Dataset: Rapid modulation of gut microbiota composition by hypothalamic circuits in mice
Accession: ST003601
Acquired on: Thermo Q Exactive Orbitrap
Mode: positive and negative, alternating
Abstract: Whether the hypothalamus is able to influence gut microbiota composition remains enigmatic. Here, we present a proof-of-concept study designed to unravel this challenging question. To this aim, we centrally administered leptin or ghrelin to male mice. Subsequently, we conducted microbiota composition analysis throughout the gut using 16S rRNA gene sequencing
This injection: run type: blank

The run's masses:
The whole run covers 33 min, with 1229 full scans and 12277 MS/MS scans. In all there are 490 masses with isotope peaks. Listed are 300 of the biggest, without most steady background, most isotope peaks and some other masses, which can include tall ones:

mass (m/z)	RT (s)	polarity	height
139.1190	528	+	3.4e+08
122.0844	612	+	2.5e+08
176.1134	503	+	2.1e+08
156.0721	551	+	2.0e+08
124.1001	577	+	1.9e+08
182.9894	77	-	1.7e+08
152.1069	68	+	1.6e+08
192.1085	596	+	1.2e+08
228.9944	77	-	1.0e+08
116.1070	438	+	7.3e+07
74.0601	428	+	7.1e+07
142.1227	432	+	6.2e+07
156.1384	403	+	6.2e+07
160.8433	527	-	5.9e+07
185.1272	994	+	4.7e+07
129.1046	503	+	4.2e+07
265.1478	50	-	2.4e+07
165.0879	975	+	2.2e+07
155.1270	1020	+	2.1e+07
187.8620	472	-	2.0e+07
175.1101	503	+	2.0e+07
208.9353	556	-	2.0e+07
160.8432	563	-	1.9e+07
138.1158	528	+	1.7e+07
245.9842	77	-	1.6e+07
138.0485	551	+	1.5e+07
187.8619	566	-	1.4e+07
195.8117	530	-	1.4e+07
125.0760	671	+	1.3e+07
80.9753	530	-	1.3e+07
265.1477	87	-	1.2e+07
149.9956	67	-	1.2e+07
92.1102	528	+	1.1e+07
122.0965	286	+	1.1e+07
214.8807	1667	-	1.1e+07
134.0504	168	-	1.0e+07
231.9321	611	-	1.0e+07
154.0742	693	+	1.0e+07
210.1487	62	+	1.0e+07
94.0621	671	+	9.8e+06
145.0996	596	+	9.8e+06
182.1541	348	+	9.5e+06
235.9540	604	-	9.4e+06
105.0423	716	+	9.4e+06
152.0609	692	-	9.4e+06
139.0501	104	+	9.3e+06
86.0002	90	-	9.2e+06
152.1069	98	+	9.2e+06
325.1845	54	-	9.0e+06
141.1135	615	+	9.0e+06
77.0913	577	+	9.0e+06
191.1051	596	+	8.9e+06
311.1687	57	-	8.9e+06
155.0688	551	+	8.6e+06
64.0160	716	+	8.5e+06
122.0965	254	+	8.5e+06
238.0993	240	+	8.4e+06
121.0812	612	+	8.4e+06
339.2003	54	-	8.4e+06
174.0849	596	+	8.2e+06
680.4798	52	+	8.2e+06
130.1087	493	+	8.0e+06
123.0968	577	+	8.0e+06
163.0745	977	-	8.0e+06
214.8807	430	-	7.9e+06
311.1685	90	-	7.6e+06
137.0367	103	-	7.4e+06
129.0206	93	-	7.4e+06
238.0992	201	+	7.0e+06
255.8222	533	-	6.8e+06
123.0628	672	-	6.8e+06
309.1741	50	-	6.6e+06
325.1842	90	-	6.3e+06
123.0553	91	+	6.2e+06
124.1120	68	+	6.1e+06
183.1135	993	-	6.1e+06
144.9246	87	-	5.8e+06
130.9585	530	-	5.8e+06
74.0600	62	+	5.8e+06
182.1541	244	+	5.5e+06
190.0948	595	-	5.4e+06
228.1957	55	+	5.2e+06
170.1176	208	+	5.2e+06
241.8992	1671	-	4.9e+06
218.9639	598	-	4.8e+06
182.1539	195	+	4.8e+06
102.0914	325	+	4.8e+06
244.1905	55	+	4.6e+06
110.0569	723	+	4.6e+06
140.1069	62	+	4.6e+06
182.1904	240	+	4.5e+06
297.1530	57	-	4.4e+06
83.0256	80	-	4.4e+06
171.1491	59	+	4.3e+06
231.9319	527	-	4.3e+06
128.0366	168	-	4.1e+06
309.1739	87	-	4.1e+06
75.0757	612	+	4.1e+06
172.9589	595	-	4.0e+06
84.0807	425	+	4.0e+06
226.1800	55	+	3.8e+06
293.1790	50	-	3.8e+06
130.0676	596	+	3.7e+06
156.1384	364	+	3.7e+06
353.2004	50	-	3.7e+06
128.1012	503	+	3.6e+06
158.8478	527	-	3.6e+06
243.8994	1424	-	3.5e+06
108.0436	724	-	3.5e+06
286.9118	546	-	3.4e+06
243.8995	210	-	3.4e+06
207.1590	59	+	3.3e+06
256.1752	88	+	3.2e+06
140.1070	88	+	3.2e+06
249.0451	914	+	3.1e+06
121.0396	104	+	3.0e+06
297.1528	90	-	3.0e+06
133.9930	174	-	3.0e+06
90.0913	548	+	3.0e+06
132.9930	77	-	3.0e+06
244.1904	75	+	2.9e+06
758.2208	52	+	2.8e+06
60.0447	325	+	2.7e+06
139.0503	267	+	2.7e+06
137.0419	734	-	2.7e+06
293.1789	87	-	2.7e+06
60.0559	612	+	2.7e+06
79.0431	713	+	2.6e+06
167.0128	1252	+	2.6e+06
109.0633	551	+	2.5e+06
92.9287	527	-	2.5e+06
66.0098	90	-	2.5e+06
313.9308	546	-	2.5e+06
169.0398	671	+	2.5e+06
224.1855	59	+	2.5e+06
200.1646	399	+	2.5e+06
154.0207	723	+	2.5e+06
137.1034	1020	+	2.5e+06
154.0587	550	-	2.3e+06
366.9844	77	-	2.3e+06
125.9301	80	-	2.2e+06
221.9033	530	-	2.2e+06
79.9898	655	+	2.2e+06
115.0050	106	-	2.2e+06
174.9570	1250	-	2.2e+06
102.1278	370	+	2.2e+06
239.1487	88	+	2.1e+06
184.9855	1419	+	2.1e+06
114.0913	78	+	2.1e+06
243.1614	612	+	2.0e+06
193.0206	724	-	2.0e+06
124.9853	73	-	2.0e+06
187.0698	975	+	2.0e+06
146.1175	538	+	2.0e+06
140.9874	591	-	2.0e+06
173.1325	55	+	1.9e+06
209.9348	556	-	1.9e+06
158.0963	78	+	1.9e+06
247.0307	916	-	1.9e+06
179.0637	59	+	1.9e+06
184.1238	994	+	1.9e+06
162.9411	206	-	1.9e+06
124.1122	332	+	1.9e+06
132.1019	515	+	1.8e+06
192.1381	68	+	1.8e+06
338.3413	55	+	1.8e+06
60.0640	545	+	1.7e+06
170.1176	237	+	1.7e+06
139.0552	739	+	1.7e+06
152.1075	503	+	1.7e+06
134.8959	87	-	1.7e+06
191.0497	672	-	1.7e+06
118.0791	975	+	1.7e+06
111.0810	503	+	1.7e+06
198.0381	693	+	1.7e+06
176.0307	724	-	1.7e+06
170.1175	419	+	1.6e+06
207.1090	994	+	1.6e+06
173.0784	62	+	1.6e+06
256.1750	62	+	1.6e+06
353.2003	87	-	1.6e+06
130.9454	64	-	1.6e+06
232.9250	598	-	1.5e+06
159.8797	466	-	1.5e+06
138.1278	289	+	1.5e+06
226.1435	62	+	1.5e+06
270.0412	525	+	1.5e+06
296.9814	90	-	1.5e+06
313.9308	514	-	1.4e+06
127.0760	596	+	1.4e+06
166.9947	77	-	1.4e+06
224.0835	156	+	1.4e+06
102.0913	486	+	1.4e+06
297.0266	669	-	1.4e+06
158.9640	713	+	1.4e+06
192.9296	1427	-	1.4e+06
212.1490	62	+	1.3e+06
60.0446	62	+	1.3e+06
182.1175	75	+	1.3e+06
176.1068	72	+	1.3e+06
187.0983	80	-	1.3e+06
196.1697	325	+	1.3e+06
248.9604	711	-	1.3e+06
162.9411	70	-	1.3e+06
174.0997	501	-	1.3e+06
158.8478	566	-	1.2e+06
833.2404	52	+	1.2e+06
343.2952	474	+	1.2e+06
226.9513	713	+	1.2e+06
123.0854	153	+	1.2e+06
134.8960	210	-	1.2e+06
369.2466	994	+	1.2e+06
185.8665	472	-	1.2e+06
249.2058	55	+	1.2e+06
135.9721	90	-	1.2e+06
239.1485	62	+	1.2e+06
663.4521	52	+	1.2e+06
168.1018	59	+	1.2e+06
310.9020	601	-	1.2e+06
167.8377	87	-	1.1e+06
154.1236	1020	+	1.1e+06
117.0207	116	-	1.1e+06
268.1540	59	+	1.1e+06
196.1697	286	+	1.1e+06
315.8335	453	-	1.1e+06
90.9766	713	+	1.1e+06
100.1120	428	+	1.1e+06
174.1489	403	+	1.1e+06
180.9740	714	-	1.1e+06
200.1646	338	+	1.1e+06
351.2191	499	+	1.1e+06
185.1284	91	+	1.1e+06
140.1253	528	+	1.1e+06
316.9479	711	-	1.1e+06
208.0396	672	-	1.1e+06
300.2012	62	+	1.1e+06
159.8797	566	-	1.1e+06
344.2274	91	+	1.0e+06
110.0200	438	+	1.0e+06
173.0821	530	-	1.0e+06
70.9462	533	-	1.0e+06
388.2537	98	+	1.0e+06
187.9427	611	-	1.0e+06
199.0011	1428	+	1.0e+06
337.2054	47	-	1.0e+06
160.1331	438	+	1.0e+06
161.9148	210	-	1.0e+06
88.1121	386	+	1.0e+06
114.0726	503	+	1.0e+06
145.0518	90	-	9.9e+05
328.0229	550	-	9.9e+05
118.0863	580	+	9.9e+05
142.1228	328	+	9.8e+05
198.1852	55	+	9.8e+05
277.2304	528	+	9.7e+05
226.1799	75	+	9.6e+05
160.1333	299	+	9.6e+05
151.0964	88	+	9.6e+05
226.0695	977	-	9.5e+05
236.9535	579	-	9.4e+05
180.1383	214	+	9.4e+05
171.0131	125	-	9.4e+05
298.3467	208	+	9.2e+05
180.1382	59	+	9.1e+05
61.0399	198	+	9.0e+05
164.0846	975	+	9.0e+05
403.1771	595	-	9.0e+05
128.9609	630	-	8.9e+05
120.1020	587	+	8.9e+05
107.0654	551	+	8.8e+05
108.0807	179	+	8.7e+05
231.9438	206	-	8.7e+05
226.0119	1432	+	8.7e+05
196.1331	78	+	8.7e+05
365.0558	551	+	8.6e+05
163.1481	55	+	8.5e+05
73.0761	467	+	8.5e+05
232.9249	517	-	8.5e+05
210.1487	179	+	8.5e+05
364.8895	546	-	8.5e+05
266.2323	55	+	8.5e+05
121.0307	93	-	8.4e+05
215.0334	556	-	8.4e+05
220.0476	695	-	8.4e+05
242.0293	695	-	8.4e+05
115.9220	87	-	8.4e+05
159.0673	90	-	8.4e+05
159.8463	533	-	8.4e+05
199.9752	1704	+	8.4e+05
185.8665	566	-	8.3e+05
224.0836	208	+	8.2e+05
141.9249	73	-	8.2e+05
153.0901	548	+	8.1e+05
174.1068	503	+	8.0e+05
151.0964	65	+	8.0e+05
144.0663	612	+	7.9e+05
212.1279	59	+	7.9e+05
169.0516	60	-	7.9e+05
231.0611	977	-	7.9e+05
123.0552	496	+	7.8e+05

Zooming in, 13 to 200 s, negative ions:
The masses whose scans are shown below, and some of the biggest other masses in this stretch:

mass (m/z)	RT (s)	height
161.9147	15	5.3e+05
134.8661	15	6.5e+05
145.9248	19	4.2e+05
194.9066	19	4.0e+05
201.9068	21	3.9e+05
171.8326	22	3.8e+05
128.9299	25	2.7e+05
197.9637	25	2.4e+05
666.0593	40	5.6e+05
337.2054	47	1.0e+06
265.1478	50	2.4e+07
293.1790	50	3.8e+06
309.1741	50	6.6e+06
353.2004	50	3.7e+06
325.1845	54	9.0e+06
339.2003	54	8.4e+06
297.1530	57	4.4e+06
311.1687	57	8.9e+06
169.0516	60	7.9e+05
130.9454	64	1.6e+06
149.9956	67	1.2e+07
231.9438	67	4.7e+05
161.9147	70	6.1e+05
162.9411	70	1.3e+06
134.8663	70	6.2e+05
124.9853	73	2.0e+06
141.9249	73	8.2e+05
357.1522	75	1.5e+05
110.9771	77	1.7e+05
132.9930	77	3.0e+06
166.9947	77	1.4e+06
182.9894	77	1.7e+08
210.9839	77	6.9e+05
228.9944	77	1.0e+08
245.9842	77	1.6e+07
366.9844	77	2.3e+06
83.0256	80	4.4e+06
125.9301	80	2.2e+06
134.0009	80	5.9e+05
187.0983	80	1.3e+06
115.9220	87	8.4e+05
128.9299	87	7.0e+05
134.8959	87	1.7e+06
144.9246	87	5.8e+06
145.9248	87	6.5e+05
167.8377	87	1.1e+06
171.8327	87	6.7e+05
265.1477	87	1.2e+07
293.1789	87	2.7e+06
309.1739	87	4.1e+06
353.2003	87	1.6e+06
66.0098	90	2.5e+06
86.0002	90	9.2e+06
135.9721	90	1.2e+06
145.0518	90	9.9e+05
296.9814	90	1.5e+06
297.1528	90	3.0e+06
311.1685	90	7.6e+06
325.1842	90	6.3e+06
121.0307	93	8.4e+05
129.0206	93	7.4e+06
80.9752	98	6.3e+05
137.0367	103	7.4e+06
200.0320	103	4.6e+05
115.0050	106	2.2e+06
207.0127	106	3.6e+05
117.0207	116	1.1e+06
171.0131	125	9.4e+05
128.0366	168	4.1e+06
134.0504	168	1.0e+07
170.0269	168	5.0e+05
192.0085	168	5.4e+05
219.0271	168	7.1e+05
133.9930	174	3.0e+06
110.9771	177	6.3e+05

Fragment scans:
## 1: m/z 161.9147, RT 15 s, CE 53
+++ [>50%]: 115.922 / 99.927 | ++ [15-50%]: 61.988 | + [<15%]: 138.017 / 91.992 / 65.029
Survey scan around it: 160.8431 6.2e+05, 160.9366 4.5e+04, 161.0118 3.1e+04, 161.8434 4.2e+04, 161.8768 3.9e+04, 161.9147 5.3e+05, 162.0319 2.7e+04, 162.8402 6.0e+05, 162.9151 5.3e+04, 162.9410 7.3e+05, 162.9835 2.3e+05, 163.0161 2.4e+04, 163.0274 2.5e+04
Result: Reads as inorganic or metal-containing ion.

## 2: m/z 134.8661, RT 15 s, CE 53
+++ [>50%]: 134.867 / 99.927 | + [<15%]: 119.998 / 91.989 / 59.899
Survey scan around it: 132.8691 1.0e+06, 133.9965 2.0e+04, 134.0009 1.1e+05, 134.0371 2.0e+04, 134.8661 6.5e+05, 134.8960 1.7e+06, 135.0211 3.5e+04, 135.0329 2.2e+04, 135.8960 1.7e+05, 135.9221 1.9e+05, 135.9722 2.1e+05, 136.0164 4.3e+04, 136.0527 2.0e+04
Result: Reads as inorganic or metal-containing ion. The spectrum may be mixed.

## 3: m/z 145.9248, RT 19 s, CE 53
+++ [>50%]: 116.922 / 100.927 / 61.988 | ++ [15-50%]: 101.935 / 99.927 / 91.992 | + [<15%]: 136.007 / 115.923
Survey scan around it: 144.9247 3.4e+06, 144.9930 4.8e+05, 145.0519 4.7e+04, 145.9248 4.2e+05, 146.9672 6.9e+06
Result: Reads as inorganic or metal-containing ion.

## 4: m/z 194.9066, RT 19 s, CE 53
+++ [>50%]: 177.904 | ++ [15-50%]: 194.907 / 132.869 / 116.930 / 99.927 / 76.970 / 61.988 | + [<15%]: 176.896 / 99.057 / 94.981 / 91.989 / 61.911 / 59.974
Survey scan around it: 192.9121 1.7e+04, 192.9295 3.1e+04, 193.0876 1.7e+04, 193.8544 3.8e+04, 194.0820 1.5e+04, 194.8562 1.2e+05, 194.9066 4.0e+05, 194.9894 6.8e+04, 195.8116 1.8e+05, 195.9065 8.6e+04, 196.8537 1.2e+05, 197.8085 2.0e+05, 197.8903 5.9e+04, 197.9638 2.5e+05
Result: Reads as inorganic or metal-containing ion.

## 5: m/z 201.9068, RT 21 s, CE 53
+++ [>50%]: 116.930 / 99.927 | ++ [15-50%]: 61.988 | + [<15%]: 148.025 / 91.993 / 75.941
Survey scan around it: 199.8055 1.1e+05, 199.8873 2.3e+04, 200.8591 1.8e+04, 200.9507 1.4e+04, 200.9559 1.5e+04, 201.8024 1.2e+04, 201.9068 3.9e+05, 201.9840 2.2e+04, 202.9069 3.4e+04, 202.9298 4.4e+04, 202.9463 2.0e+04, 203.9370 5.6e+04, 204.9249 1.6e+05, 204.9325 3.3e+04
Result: Reads as inorganic or metal-containing ion.

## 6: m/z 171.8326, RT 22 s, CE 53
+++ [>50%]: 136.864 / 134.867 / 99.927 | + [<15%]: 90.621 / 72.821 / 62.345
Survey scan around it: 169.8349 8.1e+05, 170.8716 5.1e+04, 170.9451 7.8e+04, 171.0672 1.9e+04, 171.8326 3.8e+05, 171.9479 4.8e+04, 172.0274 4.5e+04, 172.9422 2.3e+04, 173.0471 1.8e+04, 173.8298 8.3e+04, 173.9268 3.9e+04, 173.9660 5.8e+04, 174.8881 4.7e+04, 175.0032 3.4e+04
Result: Reads as inorganic or metal-containing ion.

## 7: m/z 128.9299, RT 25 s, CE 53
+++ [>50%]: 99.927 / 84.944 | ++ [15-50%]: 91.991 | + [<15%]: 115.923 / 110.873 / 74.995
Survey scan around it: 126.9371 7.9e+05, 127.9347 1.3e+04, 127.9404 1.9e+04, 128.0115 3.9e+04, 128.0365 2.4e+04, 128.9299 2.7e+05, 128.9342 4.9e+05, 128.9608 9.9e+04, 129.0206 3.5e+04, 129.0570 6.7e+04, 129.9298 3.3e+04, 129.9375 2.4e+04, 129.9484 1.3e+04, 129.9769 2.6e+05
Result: Reads as inorganic or metal-containing ion. The spectrum may be mixed.

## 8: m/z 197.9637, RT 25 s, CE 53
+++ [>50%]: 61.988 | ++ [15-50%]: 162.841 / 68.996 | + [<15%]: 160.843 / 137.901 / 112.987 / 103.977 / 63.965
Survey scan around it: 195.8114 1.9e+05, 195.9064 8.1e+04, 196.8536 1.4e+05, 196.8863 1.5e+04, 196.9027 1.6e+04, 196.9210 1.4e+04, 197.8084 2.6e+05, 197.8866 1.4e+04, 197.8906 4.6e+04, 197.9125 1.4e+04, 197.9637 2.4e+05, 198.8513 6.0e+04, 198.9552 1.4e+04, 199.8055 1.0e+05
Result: Probably not a sample metabolite as such: salt cluster ion, C2NO5F3Na-. The spectrum may be mixed.

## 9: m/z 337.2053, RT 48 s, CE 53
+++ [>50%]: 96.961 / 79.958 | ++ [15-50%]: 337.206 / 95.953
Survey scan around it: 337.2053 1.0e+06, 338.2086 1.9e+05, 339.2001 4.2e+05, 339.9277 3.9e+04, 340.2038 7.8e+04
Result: Best ion formula, uncertain: C16H33O5S-. Another ion of the same compound would help confirm this.
Fragment ions:
  96.961 HO4S-
  337.206 C16H33O5S- (precursor)

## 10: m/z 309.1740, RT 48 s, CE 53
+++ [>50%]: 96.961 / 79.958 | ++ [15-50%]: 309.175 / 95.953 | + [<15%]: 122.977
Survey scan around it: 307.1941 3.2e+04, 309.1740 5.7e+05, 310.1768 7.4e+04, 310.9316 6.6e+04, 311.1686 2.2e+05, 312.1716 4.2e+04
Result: Tentatively C12-ae1s (tentative), CCCCCCCCCCCCOCCOS(=O)(=O)O or a related isomer (C14H30O5S, [M-H]-).
Fragment ions:
  96.961 HO4S-
  309.175 C14H29O5S- (precursor)

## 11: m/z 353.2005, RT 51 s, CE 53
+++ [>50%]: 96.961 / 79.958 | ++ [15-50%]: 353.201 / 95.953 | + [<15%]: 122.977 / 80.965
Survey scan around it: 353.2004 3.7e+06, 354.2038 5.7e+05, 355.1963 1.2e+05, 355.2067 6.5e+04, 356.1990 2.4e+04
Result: Tentatively 2-(2-dodecoxyethoxy)ethyl hydrogen sulfate, CCCCCCCCCCCCOCCOCCOS(=O)(=O)O or a related isomer (C16H34O6S, [M-H]-).
Ranked candidates for C16H34O6S [M-H]-:
  2-(2-dodecoxyethoxy)ethyl hydrogen sulfate, CCCCCCCCCCCCOCCOCCOS(=O)(=O)O, p=0.38
  something else, p=0.62
Fragment ions:
  96.961 HO4S-
  353.201 C16H33O6S- (precursor)

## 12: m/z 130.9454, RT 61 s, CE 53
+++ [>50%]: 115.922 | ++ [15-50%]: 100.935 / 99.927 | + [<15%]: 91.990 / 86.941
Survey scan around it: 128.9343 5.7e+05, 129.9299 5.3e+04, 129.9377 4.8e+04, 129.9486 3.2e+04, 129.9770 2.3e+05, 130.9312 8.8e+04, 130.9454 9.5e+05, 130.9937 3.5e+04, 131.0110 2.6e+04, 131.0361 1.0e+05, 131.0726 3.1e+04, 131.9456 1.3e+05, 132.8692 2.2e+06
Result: Reads as inorganic or metal-containing ion.

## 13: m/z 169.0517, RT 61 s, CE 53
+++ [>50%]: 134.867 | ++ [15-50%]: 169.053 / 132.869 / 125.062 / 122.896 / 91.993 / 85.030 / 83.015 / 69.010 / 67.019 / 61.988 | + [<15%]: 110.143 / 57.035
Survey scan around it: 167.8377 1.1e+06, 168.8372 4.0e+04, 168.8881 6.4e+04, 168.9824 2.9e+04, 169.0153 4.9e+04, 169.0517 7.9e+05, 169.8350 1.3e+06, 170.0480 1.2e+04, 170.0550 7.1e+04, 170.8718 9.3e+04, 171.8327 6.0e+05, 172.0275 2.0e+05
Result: Precursor loses CO2 to 125.062.

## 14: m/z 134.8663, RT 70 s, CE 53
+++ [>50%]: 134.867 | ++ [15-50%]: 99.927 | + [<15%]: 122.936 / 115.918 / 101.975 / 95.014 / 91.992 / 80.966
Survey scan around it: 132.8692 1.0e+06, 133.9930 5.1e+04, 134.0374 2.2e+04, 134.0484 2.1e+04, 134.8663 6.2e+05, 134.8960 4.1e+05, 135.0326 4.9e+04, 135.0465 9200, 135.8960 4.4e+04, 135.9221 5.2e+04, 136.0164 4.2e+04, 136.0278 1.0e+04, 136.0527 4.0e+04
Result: Reads as inorganic or metal-containing ion.

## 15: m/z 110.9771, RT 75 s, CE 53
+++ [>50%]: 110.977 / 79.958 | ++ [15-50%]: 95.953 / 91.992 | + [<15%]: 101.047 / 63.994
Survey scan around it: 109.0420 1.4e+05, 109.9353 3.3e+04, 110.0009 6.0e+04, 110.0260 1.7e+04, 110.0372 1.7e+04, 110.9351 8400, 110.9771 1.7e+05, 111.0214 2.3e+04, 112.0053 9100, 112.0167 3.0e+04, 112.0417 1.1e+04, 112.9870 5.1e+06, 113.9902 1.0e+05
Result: Reads as inorganic or metal-containing ion. A better scan would help confirm this.

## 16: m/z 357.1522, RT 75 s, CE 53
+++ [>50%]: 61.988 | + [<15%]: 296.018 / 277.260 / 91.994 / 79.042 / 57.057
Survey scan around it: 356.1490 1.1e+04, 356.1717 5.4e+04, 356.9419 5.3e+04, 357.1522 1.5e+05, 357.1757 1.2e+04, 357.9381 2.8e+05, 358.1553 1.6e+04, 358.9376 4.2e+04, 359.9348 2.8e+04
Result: Candidate ion formulas, none certain: C13H29N2O5S2- 0.23.

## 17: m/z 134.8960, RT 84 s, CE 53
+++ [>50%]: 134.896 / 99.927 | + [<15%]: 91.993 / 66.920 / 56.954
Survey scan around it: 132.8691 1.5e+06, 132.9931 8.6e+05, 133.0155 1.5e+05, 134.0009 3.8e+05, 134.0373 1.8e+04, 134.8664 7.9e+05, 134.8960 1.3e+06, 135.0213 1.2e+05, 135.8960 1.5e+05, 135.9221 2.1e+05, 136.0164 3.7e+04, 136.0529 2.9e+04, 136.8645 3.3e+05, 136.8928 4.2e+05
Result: Reads as inorganic or metal-containing ion.

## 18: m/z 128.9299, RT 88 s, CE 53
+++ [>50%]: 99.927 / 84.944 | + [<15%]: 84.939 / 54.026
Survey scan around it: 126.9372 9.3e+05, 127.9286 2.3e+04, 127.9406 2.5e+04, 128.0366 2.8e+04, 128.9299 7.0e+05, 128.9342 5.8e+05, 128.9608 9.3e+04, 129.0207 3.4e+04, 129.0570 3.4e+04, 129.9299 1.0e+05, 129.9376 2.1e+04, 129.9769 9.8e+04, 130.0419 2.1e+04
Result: Reads as inorganic or metal-containing ion. The spectrum may be mixed.

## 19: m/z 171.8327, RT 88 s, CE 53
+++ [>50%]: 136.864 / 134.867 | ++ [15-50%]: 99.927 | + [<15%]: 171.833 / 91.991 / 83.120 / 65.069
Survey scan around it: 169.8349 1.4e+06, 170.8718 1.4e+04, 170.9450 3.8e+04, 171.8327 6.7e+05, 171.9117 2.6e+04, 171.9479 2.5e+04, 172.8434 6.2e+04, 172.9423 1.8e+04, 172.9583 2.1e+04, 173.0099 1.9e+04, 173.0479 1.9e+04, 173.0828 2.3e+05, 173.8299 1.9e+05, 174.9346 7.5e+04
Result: Reads as inorganic or metal-containing ion.

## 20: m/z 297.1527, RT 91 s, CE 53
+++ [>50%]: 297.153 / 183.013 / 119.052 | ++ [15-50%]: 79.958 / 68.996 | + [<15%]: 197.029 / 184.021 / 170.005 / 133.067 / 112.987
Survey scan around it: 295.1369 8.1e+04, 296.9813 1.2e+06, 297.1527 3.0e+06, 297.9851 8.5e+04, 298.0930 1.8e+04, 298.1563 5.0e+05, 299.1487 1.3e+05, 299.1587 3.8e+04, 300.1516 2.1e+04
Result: Tentatively C10-LAS, CCCCCCC(CCC)c1ccc(S(=O)(=O)O)cc1 or a related isomer (C16H26O3S, [M-H]-). A better scan would help confirm this.
Fragment ions:
  183.013 C8H7O3S- (C8H18 lost)
  197.029 C9H9O3S- (C7H16 lost)
  297.153 C16H25O3S- (precursor)

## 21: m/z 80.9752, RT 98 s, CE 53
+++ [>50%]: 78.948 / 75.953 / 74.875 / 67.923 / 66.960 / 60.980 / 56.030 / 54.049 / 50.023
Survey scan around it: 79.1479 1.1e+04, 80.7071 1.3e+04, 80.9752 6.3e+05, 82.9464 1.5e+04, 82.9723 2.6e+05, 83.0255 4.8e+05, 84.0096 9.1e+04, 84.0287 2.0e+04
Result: Reads as inorganic or metal-containing ion.

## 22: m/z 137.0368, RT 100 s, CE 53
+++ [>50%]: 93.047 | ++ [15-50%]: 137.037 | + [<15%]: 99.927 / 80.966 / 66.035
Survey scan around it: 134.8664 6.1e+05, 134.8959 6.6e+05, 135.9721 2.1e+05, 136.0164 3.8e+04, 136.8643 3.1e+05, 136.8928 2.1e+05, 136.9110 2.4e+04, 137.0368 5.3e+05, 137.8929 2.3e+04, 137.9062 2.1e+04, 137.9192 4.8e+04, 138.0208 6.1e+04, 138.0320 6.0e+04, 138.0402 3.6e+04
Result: C6H5N2O2-; most likely C6H6N2O2 as [M-H]-. No structure assigned. The spectrum may be mixed.
Ranked candidates for C6H6N2O2 [M-H]-:
  Urocanic acid, O=C(O)C=Cc1cnc[nH]1, p=0.07
  2-aminonicotinic acid, Nc1ncccc1C(=O)O, p=0.03
  something else, p=0.90
Fragment ions:
  66.035 C4H4N- (C2HNO2 lost)
  93.047 C5H5N2- (CO2 lost)
  137.037 C6H5N2O2- (precursor)

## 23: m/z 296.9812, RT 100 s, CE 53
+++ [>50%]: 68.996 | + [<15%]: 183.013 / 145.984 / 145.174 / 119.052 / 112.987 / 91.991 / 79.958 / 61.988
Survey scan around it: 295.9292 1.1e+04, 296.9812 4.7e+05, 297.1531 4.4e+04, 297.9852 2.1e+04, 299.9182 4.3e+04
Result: Best ion formula, uncertain: C5H4F6NaO6-. Another ion of the same compound would help confirm this.

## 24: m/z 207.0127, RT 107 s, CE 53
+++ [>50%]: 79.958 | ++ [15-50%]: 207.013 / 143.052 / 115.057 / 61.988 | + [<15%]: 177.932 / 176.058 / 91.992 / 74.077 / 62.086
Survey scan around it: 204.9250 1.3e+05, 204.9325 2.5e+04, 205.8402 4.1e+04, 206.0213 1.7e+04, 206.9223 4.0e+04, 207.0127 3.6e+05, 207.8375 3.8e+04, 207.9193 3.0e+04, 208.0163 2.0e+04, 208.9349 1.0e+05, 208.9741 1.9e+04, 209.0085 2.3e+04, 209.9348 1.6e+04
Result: Best ion formula, uncertain: C10H7O3S-. Another ion of the same compound would help confirm this.
Fragment ions:
  143.052 C10H7O- (O2S lost)
  207.013 C10H7O3S- (precursor)

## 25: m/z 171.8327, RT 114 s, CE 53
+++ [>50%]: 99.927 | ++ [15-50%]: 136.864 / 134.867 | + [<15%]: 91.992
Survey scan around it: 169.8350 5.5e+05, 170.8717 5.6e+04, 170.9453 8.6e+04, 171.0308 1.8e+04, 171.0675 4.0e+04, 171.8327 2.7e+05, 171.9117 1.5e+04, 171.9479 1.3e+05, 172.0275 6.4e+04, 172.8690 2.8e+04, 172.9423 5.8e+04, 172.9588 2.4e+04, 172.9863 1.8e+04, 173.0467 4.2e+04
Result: Reads as inorganic or metal-containing ion.

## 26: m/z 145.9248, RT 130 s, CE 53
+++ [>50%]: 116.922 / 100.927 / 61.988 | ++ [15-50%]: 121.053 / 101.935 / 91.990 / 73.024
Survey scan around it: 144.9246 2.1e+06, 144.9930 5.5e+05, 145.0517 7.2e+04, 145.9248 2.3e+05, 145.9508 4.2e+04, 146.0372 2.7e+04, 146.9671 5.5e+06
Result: Reads as inorganic or metal-containing ion.

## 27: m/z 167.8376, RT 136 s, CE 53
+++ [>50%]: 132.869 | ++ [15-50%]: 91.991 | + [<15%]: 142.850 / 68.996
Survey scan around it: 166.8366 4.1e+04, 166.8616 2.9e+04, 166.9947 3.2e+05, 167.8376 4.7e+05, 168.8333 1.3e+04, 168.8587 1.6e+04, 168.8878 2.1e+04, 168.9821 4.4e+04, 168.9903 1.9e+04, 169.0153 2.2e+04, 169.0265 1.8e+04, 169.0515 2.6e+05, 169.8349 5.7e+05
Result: Reads as inorganic or metal-containing ion.

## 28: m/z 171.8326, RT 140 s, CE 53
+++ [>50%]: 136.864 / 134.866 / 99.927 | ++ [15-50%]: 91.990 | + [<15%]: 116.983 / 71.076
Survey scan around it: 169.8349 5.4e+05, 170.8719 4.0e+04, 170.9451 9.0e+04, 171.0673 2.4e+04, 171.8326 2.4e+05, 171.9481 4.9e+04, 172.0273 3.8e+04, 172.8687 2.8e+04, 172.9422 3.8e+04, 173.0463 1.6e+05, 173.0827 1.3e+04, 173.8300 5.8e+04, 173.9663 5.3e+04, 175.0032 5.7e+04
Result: Reads as inorganic or metal-containing ion.

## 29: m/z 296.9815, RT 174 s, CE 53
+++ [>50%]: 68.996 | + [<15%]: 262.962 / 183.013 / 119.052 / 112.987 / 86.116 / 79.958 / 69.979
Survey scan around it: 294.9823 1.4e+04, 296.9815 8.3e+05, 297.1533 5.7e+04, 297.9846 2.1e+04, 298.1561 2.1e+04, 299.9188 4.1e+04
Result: Best ion formula, uncertain: C5H4F6NaO6-. Another ion of the same compound would help confirm this.

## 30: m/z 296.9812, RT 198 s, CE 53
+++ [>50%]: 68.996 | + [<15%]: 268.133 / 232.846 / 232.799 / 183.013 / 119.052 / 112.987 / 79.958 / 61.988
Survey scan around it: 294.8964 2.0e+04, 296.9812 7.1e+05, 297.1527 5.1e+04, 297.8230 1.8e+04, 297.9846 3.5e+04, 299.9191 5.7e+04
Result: Best ion formula, uncertain: C5H4F6NaO6-. Another ion of the same compound would help confirm this.

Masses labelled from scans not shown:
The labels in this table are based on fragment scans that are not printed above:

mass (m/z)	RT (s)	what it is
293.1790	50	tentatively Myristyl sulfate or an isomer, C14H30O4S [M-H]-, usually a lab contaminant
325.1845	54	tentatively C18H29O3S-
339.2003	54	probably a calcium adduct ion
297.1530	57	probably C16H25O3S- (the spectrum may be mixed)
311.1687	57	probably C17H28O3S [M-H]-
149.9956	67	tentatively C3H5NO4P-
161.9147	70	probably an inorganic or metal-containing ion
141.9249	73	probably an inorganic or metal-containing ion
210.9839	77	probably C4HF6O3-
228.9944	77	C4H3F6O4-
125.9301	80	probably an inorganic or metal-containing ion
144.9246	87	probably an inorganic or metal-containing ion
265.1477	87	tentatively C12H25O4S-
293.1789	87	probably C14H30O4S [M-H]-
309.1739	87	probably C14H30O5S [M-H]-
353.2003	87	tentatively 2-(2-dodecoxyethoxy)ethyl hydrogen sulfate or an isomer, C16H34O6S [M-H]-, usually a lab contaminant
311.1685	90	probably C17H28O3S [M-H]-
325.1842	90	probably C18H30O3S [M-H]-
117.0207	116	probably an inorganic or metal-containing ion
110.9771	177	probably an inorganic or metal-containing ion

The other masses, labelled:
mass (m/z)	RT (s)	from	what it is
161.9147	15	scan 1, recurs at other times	probably an inorganic or metal-containing ion (perhaps background, or a peak's tail)
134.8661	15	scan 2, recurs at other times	probably an inorganic or metal-containing ion (perhaps background, or a peak's tail)
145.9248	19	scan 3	probably an inorganic or metal-containing ion
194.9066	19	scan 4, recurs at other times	probably an inorganic or metal-containing ion (perhaps background, or a peak's tail)
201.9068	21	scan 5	probably an inorganic or metal-containing ion
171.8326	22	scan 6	probably an inorganic or metal-containing ion
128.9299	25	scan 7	probably an inorganic or metal-containing ion
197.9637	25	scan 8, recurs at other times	probably a salt cluster ion (perhaps background, or a peak's tail)
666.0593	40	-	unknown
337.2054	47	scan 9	tentatively C16H33O5S-
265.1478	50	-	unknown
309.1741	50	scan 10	tentatively C12-ae1s (tentative) or an isomer, C14H30O5S [M-H]-, usually a lab contaminant
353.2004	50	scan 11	tentatively 2-(2-dodecoxyethoxy)ethyl hydrogen sulfate or an isomer, C16H34O6S [M-H]-, usually a lab contaminant
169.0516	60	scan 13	unknown
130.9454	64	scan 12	probably an inorganic or metal-containing ion
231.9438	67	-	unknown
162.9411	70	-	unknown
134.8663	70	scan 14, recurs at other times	probably an inorganic or metal-containing ion (perhaps background, or a peak's tail)
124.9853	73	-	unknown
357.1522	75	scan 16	unknown
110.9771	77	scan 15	probably an inorganic or metal-containing ion
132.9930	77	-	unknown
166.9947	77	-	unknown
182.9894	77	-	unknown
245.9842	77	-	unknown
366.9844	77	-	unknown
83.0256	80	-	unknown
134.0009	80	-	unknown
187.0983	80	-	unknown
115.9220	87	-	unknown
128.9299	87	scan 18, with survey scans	probably an isotope peak of 125.9301
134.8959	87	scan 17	probably an inorganic or metal-containing ion
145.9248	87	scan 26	probably an inorganic or metal-containing ion
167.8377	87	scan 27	probably an inorganic or metal-containing ion
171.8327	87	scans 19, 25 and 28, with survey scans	probably an isotope peak of 169.8349
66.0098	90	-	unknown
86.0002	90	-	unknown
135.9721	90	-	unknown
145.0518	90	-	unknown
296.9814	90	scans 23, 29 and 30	tentatively C5H4F6NaO6-
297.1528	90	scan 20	tentatively C10-LAS or an isomer, C16H26O3S [M-H]-, usually a lab contaminant
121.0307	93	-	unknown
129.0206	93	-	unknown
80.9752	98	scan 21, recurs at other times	probably an inorganic or metal-containing ion (perhaps background, or a peak's tail)
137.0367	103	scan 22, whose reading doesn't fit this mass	unknown
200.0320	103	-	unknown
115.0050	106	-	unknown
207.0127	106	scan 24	tentatively C10H7O3S-
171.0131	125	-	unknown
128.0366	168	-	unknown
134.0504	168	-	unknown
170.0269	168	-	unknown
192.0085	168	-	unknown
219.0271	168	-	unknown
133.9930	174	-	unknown